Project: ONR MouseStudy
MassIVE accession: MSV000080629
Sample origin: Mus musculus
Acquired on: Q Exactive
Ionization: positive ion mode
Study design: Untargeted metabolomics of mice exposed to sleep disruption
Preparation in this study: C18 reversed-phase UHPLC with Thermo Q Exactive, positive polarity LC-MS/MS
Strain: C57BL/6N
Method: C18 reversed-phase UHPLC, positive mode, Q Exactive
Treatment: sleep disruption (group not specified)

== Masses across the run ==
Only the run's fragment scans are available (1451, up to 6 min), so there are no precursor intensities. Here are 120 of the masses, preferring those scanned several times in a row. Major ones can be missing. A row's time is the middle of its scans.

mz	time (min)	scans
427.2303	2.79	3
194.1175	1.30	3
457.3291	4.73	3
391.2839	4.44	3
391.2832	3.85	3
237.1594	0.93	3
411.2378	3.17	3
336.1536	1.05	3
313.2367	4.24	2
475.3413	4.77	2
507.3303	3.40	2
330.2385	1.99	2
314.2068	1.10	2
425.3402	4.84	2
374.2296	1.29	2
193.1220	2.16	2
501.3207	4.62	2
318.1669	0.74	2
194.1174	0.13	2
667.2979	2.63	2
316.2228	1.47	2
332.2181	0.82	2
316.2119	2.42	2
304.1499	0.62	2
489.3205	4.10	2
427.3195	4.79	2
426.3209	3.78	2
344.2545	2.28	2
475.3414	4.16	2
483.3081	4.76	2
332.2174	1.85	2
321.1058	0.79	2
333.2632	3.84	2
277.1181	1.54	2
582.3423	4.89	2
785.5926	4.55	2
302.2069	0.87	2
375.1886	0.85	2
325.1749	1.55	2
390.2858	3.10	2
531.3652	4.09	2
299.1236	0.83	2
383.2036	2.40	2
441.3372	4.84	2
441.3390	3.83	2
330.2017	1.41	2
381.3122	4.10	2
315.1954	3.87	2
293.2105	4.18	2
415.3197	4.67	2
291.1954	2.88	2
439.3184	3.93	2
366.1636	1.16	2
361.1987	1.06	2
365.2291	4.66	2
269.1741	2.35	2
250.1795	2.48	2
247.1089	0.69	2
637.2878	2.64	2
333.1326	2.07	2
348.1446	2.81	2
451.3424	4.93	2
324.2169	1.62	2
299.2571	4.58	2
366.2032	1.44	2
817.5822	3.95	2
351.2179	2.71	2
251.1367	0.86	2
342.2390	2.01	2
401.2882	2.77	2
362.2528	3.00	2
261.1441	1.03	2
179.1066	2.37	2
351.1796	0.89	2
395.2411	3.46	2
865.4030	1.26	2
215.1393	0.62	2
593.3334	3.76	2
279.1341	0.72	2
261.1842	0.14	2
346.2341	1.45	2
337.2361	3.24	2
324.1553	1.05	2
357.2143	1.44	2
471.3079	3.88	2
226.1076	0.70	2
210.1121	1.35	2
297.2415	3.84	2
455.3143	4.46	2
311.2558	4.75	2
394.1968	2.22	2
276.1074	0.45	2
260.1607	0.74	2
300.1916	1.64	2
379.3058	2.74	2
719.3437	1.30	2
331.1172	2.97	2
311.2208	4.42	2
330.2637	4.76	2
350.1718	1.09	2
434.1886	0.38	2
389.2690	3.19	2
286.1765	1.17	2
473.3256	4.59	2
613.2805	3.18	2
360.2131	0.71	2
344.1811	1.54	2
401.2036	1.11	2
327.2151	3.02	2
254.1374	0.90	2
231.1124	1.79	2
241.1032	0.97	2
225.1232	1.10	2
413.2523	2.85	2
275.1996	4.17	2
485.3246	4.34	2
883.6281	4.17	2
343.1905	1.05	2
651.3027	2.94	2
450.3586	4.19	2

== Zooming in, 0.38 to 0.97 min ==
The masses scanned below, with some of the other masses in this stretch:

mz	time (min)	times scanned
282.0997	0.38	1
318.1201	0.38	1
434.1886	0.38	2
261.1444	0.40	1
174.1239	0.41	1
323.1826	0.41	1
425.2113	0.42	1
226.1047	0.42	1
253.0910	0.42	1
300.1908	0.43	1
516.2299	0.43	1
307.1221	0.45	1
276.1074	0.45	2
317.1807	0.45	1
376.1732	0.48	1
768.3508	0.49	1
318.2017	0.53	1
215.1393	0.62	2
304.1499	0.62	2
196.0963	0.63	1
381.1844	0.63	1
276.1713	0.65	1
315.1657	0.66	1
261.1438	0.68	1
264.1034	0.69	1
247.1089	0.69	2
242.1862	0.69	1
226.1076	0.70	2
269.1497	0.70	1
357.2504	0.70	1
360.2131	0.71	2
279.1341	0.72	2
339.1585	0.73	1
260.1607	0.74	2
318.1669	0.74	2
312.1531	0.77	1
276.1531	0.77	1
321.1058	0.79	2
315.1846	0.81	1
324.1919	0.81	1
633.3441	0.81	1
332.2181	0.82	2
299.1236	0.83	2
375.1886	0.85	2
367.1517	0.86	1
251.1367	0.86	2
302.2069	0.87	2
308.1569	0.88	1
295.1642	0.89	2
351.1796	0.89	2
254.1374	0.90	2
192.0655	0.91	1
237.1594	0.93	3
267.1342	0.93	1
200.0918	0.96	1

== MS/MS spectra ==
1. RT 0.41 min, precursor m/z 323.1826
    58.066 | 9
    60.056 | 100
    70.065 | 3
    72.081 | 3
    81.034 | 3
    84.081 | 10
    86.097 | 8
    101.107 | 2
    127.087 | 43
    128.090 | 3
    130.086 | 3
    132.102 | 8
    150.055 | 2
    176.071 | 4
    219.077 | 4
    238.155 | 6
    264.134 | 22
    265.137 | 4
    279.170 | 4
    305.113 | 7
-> Ion formula probably C14H23N6O3+. Confidence 0.58.
Assigned peaks:
  264.134 C13H18N3O3+ (loss of CH5N3)
  238.155 C12H20N3O2+ (loss of C2H3N3O)
  219.077 C11H11N2O3+
  132.102 C6H14NO2+
  127.087 C6H11N2O+
  86.097 C5H12N+
  84.081 C5H10N+
  58.066 C3H8N+

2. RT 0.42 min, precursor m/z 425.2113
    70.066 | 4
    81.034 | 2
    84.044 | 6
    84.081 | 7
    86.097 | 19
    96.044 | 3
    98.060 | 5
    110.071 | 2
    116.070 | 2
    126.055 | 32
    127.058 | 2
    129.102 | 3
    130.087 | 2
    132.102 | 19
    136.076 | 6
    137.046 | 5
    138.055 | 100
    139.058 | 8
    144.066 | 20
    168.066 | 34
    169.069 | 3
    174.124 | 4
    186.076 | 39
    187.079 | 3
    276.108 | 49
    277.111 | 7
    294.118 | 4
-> Small ions: 144.066 C6H10NO3+, 86.097 C5H12N+, 84.081 C5H10N+, 84.044 C4H6NO+. Formula: undetermined. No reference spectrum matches.

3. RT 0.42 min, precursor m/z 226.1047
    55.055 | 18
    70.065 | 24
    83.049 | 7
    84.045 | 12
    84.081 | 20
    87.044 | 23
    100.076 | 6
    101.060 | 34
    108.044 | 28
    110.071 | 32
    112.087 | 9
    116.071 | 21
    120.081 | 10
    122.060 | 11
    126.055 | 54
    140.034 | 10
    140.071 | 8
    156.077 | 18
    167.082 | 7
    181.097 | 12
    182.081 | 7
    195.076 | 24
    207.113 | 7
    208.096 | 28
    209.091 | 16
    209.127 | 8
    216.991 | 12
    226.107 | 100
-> Ion C9H17NNaO4+, likely [M+Na]+ of C9H17NO4; structure open. Confidence 0.88. Class: Carboxylic acids and derivatives. Another ion of the same compound would help confirm this.
Assigned peaks:
  226.107 precursor
  140.071 C7H10NO2+
  126.055 C6H8NO2+
  122.060 C7H8NO+
  120.081 C8H10N+
  116.071 C5H10NO2+
  108.044 C6H6NO+
  101.060 C5H9O2+
  100.076 C5H10NO+
  87.044 C4H7O2+
  84.081 C5H10N+
  84.045 C4H6NO+
  83.049 C5H7O+
  70.065 C4H8N+
  55.055 C4H7+

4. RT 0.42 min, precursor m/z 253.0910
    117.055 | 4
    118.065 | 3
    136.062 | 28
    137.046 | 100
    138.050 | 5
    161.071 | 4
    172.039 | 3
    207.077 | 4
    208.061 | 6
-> [M+H]+ of C10H12N4O4; best candidate, uncertain: Deoxyinosine, O=c1[nH]cnc2c1ncn2C1CC(O)C(CO)O1. Confidence 0.60. Class: Purine nucleosides.
Assigned peaks:
  161.071 C9H9N2O+ (loss of CH4N2O3)
  137.046 C5H5N4O+
  117.055 C5H9O3+
Ranked candidates for C10H12N4O4 [M+H]+:
  Deoxyinosine, O=c1[nH]cnc2c1ncn2C1CC(O)C(CO)O1, p=0.60
  something else, p=0.40

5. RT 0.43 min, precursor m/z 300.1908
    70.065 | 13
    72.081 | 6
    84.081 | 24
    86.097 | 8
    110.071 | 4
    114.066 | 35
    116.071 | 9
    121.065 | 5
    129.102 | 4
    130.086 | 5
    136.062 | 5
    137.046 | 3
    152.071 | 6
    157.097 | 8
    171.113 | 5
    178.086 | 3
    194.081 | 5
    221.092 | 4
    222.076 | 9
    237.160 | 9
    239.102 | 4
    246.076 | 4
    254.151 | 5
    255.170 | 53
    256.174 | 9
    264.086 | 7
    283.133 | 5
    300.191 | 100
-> Ion formula probably C14H26N3O4+. A better scan would help confirm this. Confidence 0.62.
Assigned peaks:
  300.191 precursor
  255.170 C13H23N2O3+ (loss of CH3NO)
  254.151 C12H20N3O3+ (loss of C2H6O)
  237.160 C13H21N2O2+ (loss of CH5NO2)
  171.113 C8H15N2O2+
  157.097 C7H13N2O2+
  152.071 C8H10NO2+
  130.086 C6H12NO2+
  129.102 C6H13N2O+
  121.065 C8H9O+
  114.066 C4H8N3O+
  110.071 C5H8N3+
  86.097 C5H12N+
  84.081 C5H10N+
  72.081 C4H10N+
  70.065 C4H8N+

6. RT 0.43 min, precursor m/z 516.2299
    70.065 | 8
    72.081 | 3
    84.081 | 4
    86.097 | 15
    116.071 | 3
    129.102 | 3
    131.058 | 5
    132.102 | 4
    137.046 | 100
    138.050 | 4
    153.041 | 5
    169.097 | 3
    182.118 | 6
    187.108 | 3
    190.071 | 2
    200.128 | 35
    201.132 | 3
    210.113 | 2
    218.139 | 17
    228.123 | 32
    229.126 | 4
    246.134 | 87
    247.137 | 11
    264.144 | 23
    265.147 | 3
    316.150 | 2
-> Ion formula probably C20H38NO14+. A better scan would help confirm this. Confidence 0.77.
Assigned peaks:
  264.144 C11H22NO6+
  246.134 C11H20NO5+
  228.123 C11H18NO4+
  218.139 C10H20NO4+
  200.128 C10H18NO3+
  182.118 C10H16NO2+
  132.102 C6H14NO2+
  86.097 C5H12N+
  70.065 C4H8N+

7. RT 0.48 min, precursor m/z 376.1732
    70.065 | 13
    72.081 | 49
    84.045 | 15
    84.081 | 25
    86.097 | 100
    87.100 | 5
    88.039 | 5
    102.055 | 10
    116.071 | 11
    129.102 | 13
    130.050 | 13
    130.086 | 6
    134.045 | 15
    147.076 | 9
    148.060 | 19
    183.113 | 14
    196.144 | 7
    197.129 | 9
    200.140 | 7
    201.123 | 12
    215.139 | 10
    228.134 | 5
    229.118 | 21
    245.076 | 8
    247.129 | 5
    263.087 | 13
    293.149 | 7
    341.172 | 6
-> Tentatively Leu-Asp-Glu, CC(C)CC(N)C(=O)NC(CC(=O)O)C(=O)NC(CCC(=O)O)C(=O)O or a related isomer (C15H25N3O8, [M+H]+). Confidence 0.52. Class: Polypeptides.
Assigned peaks:
  263.087 C9H15N2O7+
  247.129 C10H19N2O5+
  245.076 C9H13N2O6+
  229.118 C10H17N2O4+
  228.134 C10H18N3O3+
  215.139 C10H19N2O3+
  201.123 C9H17N2O3+
  200.140 C9H18N3O2+
  197.129 C10H17N2O2+
  196.144 C10H18N3O+
  183.113 C9H15N2O2+
  148.060 C5H10NO4+
  147.076 C5H11N2O3+
  134.045 C4H8NO4+
  130.086 C6H12NO2+
  130.050 C5H8NO3+
  129.102 C6H13N2O+
  116.071 C5H10NO2+
  102.055 C4H8NO2+
  88.039 C3H6NO2+
  86.097 C5H12N+
  84.081 C5H10N+
  84.045 C4H6NO+
  72.081 C4H10N+
  70.065 C4H8N+
Ranked candidates for C15H25N3O8 [M+H]+:
  Leu-Asp-Glu, CC(C)CC(N)C(=O)NC(CC(=O)O)C(=O)NC(CCC(=O)O)C(=O)O, p=0.08
  Leu-Glu-Asp, CC(C)CC(N)C(=O)NC(CCC(=O)O)C(=O)NC(CC(=O)O)C(=O)O, p=0.08
  something else, p=0.84

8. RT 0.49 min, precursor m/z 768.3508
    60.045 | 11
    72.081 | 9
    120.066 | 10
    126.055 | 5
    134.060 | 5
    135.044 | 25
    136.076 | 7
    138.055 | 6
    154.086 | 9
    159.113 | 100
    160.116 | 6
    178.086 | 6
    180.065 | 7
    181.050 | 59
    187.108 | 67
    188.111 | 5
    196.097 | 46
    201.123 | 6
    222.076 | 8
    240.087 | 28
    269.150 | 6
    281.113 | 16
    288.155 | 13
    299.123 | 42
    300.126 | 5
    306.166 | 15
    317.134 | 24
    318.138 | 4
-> Small ions: 120.066 C4H10NO3+, 72.081 C4H10N+, 60.045 C2H6NO+. Formula: undetermined. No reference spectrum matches.

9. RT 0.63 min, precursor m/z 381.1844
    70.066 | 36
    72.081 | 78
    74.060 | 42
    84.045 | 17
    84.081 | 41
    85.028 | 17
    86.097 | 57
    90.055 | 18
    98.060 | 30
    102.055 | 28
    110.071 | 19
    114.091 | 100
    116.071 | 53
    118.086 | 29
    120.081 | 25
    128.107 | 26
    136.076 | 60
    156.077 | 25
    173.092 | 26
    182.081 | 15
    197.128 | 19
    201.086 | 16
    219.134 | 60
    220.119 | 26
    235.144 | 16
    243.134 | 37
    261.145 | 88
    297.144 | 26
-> Ion C15H29N2O9+, likely [M+H]+ of C15H28N2O9; structure open. Confidence 0.92.
Assigned peaks:
  297.144 C14H21N2O5+
  261.145 C11H21N2O5+
  243.134 C11H19N2O4+
  235.144 C13H19N2O2+
  220.119 C12H16N2O2+•
  219.134 C9H19N2O4+
  201.086 C8H13N2O4+
  197.128 C10H17N2O2+
  182.081 C9H12NO3+
  173.092 C7H13N2O3+
  136.076 C8H10NO+
  128.107 C7H14NO+
  120.081 C8H10N+
  118.086 C5H12NO2+
  116.071 C5H10NO2+
  114.091 C6H12NO+
  102.055 C4H8NO2+
  98.060 C5H8NO+
  90.055 C3H8NO2+
  86.097 C5H12N+
  85.028 C4H5O2+
  84.081 C5H10N+
  84.045 C4H6NO+
  74.060 C3H8NO+
  72.081 C4H10N+
  70.066 C4H8N+

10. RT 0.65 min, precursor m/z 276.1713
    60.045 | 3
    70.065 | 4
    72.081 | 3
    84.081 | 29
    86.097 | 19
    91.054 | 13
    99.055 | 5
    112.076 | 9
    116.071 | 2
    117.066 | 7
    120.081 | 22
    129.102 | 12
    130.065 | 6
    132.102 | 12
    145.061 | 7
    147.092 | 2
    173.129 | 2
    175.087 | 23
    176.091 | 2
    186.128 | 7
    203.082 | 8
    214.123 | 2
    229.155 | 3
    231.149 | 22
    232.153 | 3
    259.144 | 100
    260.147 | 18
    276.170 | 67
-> Composition C15H22N3O2+; not identified further. Confidence 1.00. Class: Carboxylic acids and derivatives.
Assigned peaks:
  276.170 precursor
  259.144 C15H19N2O2+ (loss of NH3)
  231.149 C14H19N2O+ (loss of CH3NO)
  203.082 C11H11N2O2+ (loss of C4H11N)
  186.128 C13H16N+ (loss of C2H6N2O2)
  175.087 C10H11N2O+
  132.102 C6H14NO2+
  130.065 C9H8N+
  129.102 C6H13N2O+
  120.081 C8H10N+
  117.066 C4H9N2O2+
  112.076 C6H10NO+
  99.055 C4H7N2O+
  91.054 C7H7+
  86.097 C5H12N+
  84.081 C5H10N+
Ranked candidates for C15H21N3O2 [M+H]+:
  3-(4-aminobutyl)-6-benzylpiperazine-2,5-dione, NCCCCC1NC(=O)C(Cc2ccccc2)NC1=O, p=0.41
  something else, p=0.59

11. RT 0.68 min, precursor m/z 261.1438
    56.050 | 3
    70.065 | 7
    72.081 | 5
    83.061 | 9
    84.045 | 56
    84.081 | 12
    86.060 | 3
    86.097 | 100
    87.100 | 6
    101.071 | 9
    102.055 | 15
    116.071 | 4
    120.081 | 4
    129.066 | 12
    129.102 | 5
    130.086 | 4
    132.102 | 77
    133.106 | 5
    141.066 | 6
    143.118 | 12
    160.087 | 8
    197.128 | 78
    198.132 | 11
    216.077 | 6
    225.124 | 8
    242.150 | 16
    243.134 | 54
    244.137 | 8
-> Composition C11H21N2O5+; not identified further. Confidence 1.00. Class: Carboxylic acids and derivatives.
Assigned peaks:
  243.134 C11H19N2O4+ (loss of H2O)
  225.124 C11H17N2O3+ (loss of 2 H2O)
  197.128 C10H17N2O2+ (loss of CH2O2 + H2O)
  143.118 C7H15N2O+
  141.066 C6H9N2O2+
  132.102 C6H14NO2+
  129.102 C6H13N2O+
  129.066 C5H9N2O2+
  116.071 C5H10NO2+
  102.055 C4H8NO2+
  101.071 C4H9N2O+
  86.097 C5H12N+
  84.081 C5H10N+
  84.045 C4H6NO+
  83.061 C4H7N2+
  72.081 C4H10N+
  70.065 C4H8N+

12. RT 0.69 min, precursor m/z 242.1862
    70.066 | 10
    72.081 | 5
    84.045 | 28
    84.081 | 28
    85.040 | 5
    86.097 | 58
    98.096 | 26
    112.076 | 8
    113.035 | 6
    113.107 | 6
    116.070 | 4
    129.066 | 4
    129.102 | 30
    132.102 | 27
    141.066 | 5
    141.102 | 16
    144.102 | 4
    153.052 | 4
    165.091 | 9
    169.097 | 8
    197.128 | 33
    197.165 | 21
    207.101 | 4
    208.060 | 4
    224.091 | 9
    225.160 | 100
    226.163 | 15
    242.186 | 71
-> Composition C12H24N3O2+; not identified further. Confidence 0.96.
Assigned peaks:
  242.186 precursor
  225.160 C12H21N2O2+ (loss of NH3)
  197.165 C11H21N2O+ (loss of CH3NO)
  197.128 C10H17N2O2+ (loss of C2H7N)
  169.097 C8H13N2O2+ (loss of C4H11N)
  141.102 C7H13N2O+
  141.066 C6H9N2O2+
  132.102 C6H14NO2+
  129.102 C6H13N2O+
  116.070 C5H10NO2+
  113.107 C6H13N2+
  113.035 C4H5N2O2+
  112.076 C6H10NO+
  98.096 C6H12N+
  86.097 C5H12N+
  85.040 C3H5N2O+
  84.081 C5H10N+
  84.045 C4H6NO+
  72.081 C4H10N+
  70.066 C4H8N+

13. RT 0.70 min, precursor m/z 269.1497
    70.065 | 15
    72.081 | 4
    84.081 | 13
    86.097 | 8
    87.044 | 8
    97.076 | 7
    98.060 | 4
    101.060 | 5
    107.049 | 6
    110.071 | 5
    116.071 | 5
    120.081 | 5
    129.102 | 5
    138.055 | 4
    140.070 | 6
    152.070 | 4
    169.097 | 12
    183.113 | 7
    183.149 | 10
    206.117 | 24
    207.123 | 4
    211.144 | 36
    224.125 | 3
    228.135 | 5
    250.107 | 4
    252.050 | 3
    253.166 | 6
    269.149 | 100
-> Ion C13H21N2O4+, likely [M+H]+ of C13H20N2O4; structure open. Confidence 0.74.
Assigned peaks:
  269.149 precursor
  211.144 C11H19N2O2+ (loss of C2H2O2)
  206.117 C12H16NO2+ (loss of CH5NO2)
  183.149 C10H19N2O+ (loss of C3H2O3)
  183.113 C9H15N2O2+ (loss of C4H6O2)
  169.097 C8H13N2O2+
  152.070 C8H10NO2+
  140.070 C7H10NO2+
  138.055 C7H8NO2+
  129.102 C6H13N2O+
  120.081 C8H10N+
  116.071 C5H10NO2+
  107.049 C7H7O+
  101.060 C5H9O2+
  98.060 C5H8NO+
  97.076 C5H9N2+
  87.044 C4H7O2+
  86.097 C5H12N+
  84.081 C5H10N+
  72.081 C4H10N+
  70.065 C4H8N+
Ranked candidates for C13H20N2O4 [M+H]+:
  NCCCCNC(Cc1ccc(O)c(O)c1)C(=O)O (in silico), p=0.17
  C#CC1CCOC1C(=O)NCCCCC(N)C(=O)O, p=0.05
  something else, p=0.78

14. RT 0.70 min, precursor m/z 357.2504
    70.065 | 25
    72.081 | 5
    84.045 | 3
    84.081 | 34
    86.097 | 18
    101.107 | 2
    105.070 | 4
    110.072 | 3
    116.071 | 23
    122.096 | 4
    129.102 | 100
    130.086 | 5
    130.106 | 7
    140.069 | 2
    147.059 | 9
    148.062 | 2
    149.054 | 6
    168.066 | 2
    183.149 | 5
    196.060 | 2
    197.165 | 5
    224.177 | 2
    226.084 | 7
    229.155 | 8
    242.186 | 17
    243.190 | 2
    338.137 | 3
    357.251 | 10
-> Tentatively Lys-Leu-Pro, CC(C)CC(NC(=O)C(N)CCCCN)C(=O)N1CCCC1C(=O)O or a related isomer (C17H32N4O4, [M+H]+). Confidence 0.51. Class: Carboxylic acids and derivatives.
Assigned peaks:
  357.251 precursor
  242.186 C12H24N3O2+
  229.155 C11H21N2O3+
  197.165 C11H21N2O+
  183.149 C10H19N2O+
  130.086 C6H12NO2+
  129.102 C6H13N2O+
  116.071 C5H10NO2+
  105.070 C8H9+
  86.097 C5H12N+
  84.081 C5H10N+
  72.081 C4H10N+
  70.065 C4H8N+
Ranked candidates for C17H32N4O4 [M+H]+:
  Lys-Leu-Pro, CC(C)CC(NC(=O)C(N)CCCCN)C(=O)N1CCCC1C(=O)O, p=0.21
  Lys-Ile-Pro, CCC(C)C(NC(=O)C(N)CCCCN)C(=O)N1CCCC1C(=O)O, p=0.15
  something else, p=0.64

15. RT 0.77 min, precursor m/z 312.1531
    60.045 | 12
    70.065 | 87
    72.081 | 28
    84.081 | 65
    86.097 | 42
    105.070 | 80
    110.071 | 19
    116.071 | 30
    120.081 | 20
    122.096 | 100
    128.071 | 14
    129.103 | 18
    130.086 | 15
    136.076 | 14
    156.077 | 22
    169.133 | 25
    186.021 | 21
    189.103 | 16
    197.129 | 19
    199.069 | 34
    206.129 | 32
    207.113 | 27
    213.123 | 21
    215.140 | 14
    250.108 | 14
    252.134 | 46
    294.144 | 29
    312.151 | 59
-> Ion C12H23N3NaO5+, likely [M+Na]+ of C12H23N3O5; structure open. Another ion of the same compound would help confirm this. Confidence 0.92.
Assigned peaks:
  312.151 precursor
  252.134 C12H18N3O3+
  215.140 C10H19N2O3+ (loss of C2H4NNaO2)
  213.123 C10H17N2O3+ (loss of C2H6NNaO2)
  207.113 C11H15N2O2+
  206.129 C11H16N3O+
  199.069 C6H12N2NaO4+
  197.129 C10H17N2O2+
  189.103 C11H13N2O+
  169.133 C9H17N2O+
  156.077 C6H10N3O2+
  136.076 C8H10NO+
  130.086 C6H12NO2+
  129.103 C6H13N2O+
  128.071 C6H10NO2+
  122.096 C8H12N+
  120.081 C8H10N+
  116.071 C5H10NO2+
  110.071 C5H8N3+
  105.070 C8H9+
  86.097 C5H12N+
  84.081 C5H10N+
  72.081 C4H10N+
  70.065 C4H8N+
  60.045 C2H6NO+

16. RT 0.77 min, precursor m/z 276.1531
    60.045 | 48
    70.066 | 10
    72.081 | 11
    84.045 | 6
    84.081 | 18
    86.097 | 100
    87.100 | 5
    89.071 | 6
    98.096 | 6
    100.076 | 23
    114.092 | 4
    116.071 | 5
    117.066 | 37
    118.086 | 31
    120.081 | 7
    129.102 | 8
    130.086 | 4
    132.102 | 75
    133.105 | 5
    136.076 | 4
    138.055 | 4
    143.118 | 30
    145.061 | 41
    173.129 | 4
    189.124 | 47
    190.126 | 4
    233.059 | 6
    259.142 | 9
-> Ion C11H22N3O5+, likely [M+H]+ of C11H21N3O5; structure open. Confidence 0.98. Class: Carboxylic acids and derivatives.
Assigned peaks:
  189.124 C8H17N2O3+ (loss of C3H5NO2)
  173.129 C8H17N2O2+
  145.061 C5H9N2O3+
  143.118 C7H15N2O+
  138.055 C7H8NO2+
  136.076 C8H10NO+
  132.102 C6H14NO2+
  129.102 C6H13N2O+
  120.081 C8H10N+
  118.086 C5H12NO2+
  117.066 C4H9N2O2+
  116.071 C5H10NO2+
  100.076 C5H10NO+
  98.096 C6H12N+
  89.071 C3H9N2O+
  86.097 C5H12N+
  84.081 C5H10N+
  84.045 C4H6NO+
  72.081 C4H10N+
  70.066 C4H8N+
  60.045 C2H6NO+
Ranked candidates for C11H21N3O5 [M+H]+:
  Ser-Gly-Leu, CC(C)CC(NC(=O)CNC(=O)C(N)CO)C(=O)O, p=0.45
  Ser-Gly-Ile, CCC(C)C(NC(=O)CNC(=O)C(N)CO)C(=O)O, p=0.05
  something else, p=0.50

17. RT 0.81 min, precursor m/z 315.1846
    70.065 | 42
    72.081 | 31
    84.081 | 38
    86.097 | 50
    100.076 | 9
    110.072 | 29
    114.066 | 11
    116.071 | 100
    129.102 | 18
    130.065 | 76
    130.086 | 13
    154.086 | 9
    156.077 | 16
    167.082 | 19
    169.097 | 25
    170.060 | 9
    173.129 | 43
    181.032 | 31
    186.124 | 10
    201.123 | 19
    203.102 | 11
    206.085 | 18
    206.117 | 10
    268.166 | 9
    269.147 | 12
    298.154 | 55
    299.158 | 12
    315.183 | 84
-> Small ions: 130.065 C9H8N+, 116.071 C5H10NO2+, 86.097 C5H12N+, 84.081 C5H10N+, 72.081 C4H10N+, 70.065 C4H8N+. Formula: undetermined. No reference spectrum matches.

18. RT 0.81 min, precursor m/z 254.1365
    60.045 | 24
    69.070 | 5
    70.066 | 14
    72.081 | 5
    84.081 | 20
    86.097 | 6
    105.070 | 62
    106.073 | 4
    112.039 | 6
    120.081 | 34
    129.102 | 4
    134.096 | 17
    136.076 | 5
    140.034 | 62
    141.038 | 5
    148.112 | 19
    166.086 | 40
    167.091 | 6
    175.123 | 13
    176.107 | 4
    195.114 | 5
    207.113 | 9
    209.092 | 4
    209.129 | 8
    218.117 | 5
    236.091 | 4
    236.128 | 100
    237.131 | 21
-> Ion C13H20NO4+, likely [M+H]+ of C13H19NO4; structure open. Confidence 0.92.
Assigned peaks:
  236.128 C13H18NO3+ (loss of H2O)
  218.117 C13H16NO2+ (loss of 2 H2O)
  176.107 C11H14NO+ (loss of C2H6O3)
  166.086 C9H12NO2+ (loss of C4H8O2)
  148.112 C10H14N+
  140.034 C6H6NO3+
  136.076 C8H10NO+
  134.096 C9H12N+
  120.081 C8H10N+
  112.039 C5H6NO2+
  105.070 C8H9+
  86.097 C5H12N+
  84.081 C5H10N+
  72.081 C4H10N+
  70.066 C4H8N+
  69.070 C5H9+
  60.045 C2H6NO+

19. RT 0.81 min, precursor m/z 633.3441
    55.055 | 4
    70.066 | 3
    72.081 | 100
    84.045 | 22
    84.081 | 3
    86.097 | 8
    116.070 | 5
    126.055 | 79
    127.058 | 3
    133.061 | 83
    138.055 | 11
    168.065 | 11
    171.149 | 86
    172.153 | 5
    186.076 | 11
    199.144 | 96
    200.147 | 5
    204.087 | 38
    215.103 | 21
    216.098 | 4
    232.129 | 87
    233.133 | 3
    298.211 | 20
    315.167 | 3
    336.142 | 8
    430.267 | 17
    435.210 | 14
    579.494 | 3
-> Ion C27H49N6O11+, likely [M+H]+ of C27H48N6O11; structure open. Confidence 0.99. Class: Saccharolipids.
Assigned peaks:
  435.210 C17H31N4O9+
  430.267 C19H36N5O6+
  298.211 C15H28N3O3+
  232.129 C9H18N3O4+
  216.098 C8H14N3O4+
  204.087 C8H14NO5+
  199.144 C10H19N2O2+
  186.076 C8H12NO4+
  171.149 C9H19N2O+
  168.065 C8H10NO3+
  138.055 C7H8NO2+
  133.061 C4H9N2O3+
  126.055 C6H8NO2+
  116.070 C5H10NO2+
  86.097 C5H12N+
  84.045 C4H6NO+
  72.081 C4H10N+
  55.055 C4H7+
Ranked candidates for C27H48N6O11 [M+H]+:
  CC(=O)NC1C(NC(=O)CC(NC(=O)C(NC(=O)C(NC(=O)C(N)C(C)C)C(C)C)C(C)C)C(=O)O)OC(CO)C(O)C1O (in silico), p=0.19
  something else, p=0.81

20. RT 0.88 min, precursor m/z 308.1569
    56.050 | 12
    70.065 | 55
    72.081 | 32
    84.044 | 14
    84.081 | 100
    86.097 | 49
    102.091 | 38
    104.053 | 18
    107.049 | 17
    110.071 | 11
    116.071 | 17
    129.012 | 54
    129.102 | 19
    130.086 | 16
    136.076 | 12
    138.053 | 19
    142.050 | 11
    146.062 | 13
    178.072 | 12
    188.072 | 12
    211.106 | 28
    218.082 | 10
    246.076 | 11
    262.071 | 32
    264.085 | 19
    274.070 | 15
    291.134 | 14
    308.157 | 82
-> Ion formula probably C13H23N3NaO4+. Another ion of the same compound would help confirm this. Confidence 0.54.
Assigned peaks:
  308.157 precursor
  211.106 C8H16N2NaO3+ (loss of C5H7NO)
  142.050 C6H8NO3+
  138.053 C5H9NNaO2+
  136.076 C8H10NO+
  130.086 C6H12NO2+
  129.102 C6H13N2O+
  116.071 C5H10NO2+
  110.071 C5H8N3+
  107.049 C7H7O+
  102.091 C5H12NO+
  86.097 C5H12N+
  84.081 C5H10N+
  84.044 C4H6NO+
  72.081 C4H10N+
  70.065 C4H8N+
  56.050 C3H6N+

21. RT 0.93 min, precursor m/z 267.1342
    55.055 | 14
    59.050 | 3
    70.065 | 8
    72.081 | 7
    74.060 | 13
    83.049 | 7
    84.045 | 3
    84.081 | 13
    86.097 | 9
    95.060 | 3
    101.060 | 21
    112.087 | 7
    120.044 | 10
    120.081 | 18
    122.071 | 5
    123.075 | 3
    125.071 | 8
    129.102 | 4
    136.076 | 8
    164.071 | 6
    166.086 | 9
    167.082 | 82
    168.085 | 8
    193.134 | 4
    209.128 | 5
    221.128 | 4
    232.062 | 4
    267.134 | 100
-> Ion C13H19N2O4+, likely [M+H]+ of C13H18N2O4; structure open. Confidence 0.82.
Assigned peaks:
  267.134 precursor
  221.128 C12H17N2O2+ (loss of CH2O2)
  209.128 C11H17N2O2+ (loss of C2H2O2)
  193.134 C11H17N2O+ (loss of C2H2O3)
  167.082 C8H11N2O2+
  166.086 C9H12NO2+
  164.071 C9H10NO2+
  136.076 C8H10NO+
  129.102 C6H13N2O+
  125.071 C6H9N2O+
  120.081 C8H10N+
  120.044 C7H6NO+
  101.060 C5H9O2+
  86.097 C5H12N+
  84.081 C5H10N+
  83.049 C5H7O+
  74.060 C3H8NO+
  72.081 C4H10N+
  70.065 C4H8N+
  55.055 C4H7+

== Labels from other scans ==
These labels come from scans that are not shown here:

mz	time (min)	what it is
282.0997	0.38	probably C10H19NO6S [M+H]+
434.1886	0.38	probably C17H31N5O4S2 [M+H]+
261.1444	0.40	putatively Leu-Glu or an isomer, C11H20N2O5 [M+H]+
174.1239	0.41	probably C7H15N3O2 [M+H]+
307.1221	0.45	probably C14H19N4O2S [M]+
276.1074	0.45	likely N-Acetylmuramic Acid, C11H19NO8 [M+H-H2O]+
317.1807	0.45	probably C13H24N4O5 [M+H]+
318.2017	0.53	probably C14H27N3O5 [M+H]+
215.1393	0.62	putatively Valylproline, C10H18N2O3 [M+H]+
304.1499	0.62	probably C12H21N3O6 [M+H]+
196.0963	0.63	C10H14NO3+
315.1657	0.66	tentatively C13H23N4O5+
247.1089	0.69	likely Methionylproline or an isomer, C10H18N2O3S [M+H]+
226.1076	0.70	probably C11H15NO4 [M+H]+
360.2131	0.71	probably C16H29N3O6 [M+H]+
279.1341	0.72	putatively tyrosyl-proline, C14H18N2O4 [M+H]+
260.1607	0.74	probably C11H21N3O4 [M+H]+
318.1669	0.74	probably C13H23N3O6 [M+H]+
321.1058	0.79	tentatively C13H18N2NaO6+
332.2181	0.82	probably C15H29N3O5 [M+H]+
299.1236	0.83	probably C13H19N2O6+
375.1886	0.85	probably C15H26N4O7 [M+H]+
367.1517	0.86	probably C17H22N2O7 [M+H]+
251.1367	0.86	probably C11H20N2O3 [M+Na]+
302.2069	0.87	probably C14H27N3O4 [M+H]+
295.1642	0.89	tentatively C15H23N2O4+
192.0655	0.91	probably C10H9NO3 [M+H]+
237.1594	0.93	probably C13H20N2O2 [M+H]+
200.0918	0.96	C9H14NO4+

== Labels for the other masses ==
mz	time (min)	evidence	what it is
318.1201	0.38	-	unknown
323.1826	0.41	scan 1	tentatively C14H23N6O3+
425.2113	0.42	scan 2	unknown
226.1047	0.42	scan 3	probably C9H17NO4 [M+Na]+
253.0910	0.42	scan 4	tentatively Deoxyinosine, C10H12N4O4 [M+H]+
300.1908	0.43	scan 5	tentatively C14H26N3O4+
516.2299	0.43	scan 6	tentatively C20H38NO14+
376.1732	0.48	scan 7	tentatively Leu-Asp-Glu or an isomer, C15H25N3O8 [M+H]+
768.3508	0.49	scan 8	unknown
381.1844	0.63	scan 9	probably C15H28N2O9 [M+H]+
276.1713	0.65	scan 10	C15H22N3O2+
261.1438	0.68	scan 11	C11H21N2O5+
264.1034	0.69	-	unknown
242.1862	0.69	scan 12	C12H24N3O2+
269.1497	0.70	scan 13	probably C13H20N2O4 [M+H]+
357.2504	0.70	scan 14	tentatively Lys-Leu-Pro or an isomer, C17H32N4O4 [M+H]+
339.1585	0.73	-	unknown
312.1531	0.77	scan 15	probably C12H23N3O5 [M+Na]+
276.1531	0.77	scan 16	probably C11H21N3O5 [M+H]+
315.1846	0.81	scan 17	unknown
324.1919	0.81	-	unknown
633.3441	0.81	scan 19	probably C27H48N6O11 [M+H]+
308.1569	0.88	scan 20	tentatively C13H23N3NaO4+
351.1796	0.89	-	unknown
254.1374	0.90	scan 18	probably C13H19NO4 [M+H]+
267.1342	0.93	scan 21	probably C13H18N2O4 [M+H]+